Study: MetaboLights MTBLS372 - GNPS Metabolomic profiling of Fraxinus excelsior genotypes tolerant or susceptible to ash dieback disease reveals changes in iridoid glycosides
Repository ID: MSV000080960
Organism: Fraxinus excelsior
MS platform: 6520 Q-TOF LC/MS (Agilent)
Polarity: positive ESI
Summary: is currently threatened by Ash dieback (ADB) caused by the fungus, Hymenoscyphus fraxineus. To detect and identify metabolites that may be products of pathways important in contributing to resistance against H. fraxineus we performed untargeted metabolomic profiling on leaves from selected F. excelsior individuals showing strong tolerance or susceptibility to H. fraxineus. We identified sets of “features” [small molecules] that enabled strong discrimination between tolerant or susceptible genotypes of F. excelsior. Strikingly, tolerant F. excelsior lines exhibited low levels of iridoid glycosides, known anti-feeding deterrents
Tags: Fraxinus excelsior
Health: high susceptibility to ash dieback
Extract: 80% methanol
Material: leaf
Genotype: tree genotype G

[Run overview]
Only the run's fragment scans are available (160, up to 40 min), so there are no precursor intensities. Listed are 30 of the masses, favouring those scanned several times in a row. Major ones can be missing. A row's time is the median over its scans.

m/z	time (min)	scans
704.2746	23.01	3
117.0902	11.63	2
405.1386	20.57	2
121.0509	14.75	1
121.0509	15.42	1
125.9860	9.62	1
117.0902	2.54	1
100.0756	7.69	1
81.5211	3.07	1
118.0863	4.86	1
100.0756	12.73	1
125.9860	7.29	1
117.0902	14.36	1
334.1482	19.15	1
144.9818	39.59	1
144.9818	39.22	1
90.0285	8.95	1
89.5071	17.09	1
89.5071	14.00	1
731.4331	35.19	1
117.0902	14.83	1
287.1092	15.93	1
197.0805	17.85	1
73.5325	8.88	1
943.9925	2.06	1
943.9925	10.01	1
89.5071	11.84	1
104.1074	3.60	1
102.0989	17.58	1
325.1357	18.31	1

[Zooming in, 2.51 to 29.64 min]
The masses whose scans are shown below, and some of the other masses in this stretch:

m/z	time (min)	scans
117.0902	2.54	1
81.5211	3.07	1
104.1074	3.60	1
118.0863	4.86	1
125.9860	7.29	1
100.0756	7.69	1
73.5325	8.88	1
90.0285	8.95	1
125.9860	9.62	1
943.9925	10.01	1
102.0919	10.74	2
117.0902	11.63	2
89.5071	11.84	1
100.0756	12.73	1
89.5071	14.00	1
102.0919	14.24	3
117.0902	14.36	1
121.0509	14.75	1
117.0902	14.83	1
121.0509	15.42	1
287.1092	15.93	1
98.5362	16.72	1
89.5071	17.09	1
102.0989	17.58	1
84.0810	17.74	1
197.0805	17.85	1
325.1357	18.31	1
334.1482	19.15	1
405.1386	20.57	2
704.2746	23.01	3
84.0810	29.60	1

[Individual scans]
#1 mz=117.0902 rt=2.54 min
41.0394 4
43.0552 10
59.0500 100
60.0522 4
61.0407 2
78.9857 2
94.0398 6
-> Ion formula C6H13O2+; adduct and structure open. Estimated probability 1.00.
Assigned peaks:
- 59.0500 C3H7O+
- 43.0552 C3H7+
- 41.0394 C3H5+

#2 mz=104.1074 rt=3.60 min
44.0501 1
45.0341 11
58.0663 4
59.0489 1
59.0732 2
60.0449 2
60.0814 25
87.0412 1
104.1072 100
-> [M]+, C5H14NO, C[N+](C)(C)CCO, Choline [level 2].
Assigned peaks:
- 104.1072 precursor
- 60.0814 C3H10N+ protonated trimethylamine
- 45.0341 C2H5O+
- 44.0501 C2H6N+

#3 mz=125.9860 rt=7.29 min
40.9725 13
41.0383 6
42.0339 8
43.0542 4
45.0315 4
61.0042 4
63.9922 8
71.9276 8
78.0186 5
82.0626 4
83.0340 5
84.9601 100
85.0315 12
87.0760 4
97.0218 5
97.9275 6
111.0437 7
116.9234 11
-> Not annotated.

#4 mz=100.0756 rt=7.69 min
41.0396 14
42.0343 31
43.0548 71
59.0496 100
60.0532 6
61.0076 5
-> Ion formula C5H10NO+; adduct and structure open. Estimated probability 0.95.
Assigned peaks:
- 59.0496 C3H7O+
- 43.0548 C3H7+
- 42.0343 C2H4N+

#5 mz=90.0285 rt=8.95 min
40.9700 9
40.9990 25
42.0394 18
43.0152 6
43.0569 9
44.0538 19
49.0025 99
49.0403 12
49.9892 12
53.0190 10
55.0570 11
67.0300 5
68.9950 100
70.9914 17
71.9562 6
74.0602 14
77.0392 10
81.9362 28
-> No confident match or formula.

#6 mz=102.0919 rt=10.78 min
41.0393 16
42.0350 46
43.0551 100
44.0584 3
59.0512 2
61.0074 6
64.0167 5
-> Ion formula C5H12NO+; adduct and structure open. Another ion of the same compound would help confirm this. Estimated probability 0.94.
Assigned peaks:
- 43.0551 C3H7+
- 41.0393 C3H5+

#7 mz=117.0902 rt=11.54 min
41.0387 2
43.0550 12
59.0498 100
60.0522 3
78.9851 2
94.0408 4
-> Ion formula C6H13O2+; adduct and structure open. Estimated probability 1.00.
Assigned peaks:
- 59.0498 C3H7O+
- 43.0550 C3H7+

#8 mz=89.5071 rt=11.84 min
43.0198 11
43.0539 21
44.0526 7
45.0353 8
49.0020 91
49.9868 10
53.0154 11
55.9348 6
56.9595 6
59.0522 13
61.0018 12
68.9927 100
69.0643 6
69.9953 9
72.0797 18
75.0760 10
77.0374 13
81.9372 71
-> Not annotated.

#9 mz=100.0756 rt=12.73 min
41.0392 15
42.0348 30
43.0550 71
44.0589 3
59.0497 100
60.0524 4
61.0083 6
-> Ion formula C5H10NO+; adduct and structure open. Estimated probability 0.95.
Assigned peaks:
- 59.0497 C3H7O+
- 43.0550 C3H7+
- 42.0348 C2H4N+
- 41.0392 C3H5+

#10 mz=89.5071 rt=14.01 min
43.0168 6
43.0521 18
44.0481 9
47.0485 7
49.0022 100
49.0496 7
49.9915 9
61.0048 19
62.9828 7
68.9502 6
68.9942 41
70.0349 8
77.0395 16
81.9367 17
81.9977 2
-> No confident match or formula.

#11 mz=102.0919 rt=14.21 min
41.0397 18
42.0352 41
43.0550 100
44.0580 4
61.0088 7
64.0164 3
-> Ion formula C5H12NO+; adduct and structure open. Another ion of the same compound would help confirm this. Estimated probability 0.96.
Assigned peaks:
- 43.0550 C3H7+

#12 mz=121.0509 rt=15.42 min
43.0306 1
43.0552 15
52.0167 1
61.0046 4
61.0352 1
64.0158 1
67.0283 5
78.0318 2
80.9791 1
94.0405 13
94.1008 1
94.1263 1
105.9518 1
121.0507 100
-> Ion formula C5H5N4+; adduct and structure open.

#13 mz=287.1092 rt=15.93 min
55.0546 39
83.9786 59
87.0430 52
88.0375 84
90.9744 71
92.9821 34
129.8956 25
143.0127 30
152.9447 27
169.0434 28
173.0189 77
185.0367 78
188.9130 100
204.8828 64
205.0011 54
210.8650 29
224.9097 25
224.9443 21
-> Low-mass fragments fit 87.0430 C4H7O2+, 55.0546 C4H7+.

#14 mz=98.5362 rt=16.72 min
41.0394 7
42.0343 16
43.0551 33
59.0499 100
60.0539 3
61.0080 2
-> No confident match or formula.

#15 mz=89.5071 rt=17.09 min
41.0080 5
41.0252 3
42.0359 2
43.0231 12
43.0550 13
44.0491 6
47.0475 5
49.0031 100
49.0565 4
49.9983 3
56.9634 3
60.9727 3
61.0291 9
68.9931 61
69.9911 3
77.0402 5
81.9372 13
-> Not annotated.

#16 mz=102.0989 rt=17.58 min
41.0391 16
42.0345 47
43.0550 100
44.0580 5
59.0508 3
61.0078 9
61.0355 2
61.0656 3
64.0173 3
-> No confident match or formula.

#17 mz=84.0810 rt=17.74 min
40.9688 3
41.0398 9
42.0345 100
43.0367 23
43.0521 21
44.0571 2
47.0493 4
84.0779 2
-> Tentative composition C5H10N+. Another ion of the same compound would help confirm this. Estimated probability 0.85.
Assigned peaks:
- 42.0345 C2H4N+

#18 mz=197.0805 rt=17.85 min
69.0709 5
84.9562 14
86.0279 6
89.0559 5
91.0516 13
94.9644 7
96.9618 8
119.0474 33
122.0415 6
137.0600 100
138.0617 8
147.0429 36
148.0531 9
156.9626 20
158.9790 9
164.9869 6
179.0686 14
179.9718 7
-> Ion C10H13O4+, likely [M+H]+ of C10H12O4; structure open. Estimated probability 0.92.
Structure candidates for C10H12O4 [M+H]+, most likely first:
- 4Hydroxy3MEthoxyPhenylPropionic acid, COc1cc(CCC(=O)O)ccc1O: 8%
- COc1ccc(CCC(=O)O)cc1O: 4%
- 3-(5-methoxy-4-oxocyclohex-2-en-1-yl)prop-2-enoic acid, COC1CC(C=CC(=O)O)C=CC1=O: 4%
- Hydroxytyrosol Acetate, CC(=O)OCCc1ccc(O)c(O)c1: 4%
- something else: 80%
Assigned peaks:
- 179.0686 C10H11O3+
- 147.0429 C9H7O2+
- 137.0600 C8H9O2+

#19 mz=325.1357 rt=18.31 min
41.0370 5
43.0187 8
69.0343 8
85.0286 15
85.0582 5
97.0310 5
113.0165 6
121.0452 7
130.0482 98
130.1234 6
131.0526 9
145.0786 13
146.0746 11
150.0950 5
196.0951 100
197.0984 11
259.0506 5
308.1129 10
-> Low-mass fragments fit 130.1234 C7H16NO+, 85.0286 C4H5O2+, 69.0343 C4H5O+, 43.0187 C2H3O+.

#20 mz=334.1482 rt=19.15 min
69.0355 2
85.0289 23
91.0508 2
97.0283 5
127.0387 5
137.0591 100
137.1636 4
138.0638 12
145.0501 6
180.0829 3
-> Level 2: 2-Hydroxy-4-(2-hydroxyethyl)phenyl-beta-D-glucopyranoside | C14H20O8 | [M+NH4]+ | OCCc1ccc(OC2OC(CO)C(O)C(O)C2O)c(O)c1 Stereochemistry is not determined.
Assigned peaks:
- 145.0501 C6H9O4+
- 137.0591 C8H9O2+
- 127.0387 C6H7O3+
- 85.0289 C4H5O2+

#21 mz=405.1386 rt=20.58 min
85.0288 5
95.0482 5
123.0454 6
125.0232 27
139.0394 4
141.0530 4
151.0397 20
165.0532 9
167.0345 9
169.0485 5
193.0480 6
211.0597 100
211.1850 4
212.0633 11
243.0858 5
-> Tentatively Kingiside, COC(=O)C1=COC(OC2OC(CO)C(O)C(O)C2O)C2C(C)OC(=O)CC12 or a related isomer (C17H24O11, [M+H]+). Estimated probability 0.69. Likely class: Organooxygen compounds.
Assigned peaks:
- 243.0858 C11H15O6+
- 211.0597 C10H11O5+
- 193.0480 C10H9O4+
- 169.0485 C8H9O4+
- 167.0345 C8H7O4+
- 165.0532 C9H9O3+
- 141.0530 C7H9O3+
- 139.0394 C7H7O3+
- 125.0232 C6H5O3+
- 95.0482 C6H7O+
- 85.0288 C4H5O2+

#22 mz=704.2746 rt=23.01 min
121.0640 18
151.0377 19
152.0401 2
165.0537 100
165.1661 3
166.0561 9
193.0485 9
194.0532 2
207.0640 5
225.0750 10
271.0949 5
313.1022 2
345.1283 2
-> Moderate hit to Nuezhenide, CC=C1C(OC2OC(CO)C(O)C(O)C2O)OC=C(C(=O)OC)C1CC(=O)OCC1OC(OCCc2ccc(O)cc2)C(O)C(O)C1O; C31H42O17 as [M+NH4]+. The formula is firmer than the structure.
Assigned peaks:
- 225.0750 C11H13O5+
- 207.0640 C11H11O4+
- 193.0485 C10H9O4+
- 165.0537 C9H9O3+
- 151.0377 C8H7O3+
- 121.0640 C8H9O+

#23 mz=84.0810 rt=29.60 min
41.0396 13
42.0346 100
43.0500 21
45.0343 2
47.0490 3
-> Tentative composition C5H10N+. Another ion of the same compound would help confirm this. Estimated probability 0.85.
Assigned peaks:
- 42.0346 C2H4N+

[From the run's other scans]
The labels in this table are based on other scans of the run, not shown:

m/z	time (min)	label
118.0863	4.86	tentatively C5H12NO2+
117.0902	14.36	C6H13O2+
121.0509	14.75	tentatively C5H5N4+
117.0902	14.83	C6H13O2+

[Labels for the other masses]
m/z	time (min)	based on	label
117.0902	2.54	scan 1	C6H13O2+
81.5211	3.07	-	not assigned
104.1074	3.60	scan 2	putatively Choline, C5H14NO [M]+
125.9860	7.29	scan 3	not assigned
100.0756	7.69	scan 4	C5H10NO+
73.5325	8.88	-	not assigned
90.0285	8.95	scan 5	not assigned
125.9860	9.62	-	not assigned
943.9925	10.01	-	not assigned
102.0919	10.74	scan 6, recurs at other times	probably C5H12NO+ (perhaps background, or a peak's tail)
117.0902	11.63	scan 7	C6H13O2+
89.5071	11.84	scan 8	not assigned
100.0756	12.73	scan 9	C5H10NO+
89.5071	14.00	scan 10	not assigned
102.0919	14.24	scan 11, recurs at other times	probably C5H12NO+ (perhaps background, or a peak's tail)
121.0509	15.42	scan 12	probably C5H5N4+
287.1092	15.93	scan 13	not assigned
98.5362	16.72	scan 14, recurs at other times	not assigned (perhaps background, or a peak's tail)
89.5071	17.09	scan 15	not assigned
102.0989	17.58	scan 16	not assigned
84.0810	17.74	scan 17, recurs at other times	tentatively C5H10N+ (perhaps background, or a peak's tail)
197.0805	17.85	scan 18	probably C10H12O4 [M+H]+
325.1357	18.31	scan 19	not assigned
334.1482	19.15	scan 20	putatively 2-Hydroxy-4-(2-hydroxyethyl)phenyl-beta-D-glucopyranoside or an isomer, C14H20O8 [M+NH4]+
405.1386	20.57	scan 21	tentatively Kingiside or an isomer, C17H24O11 [M+H]+
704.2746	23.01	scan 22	tentatively Nuezhenide or an isomer, C31H42O17 [M+NH4]+
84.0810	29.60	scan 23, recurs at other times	tentatively C5H10N+ (perhaps background, or a peak's tail)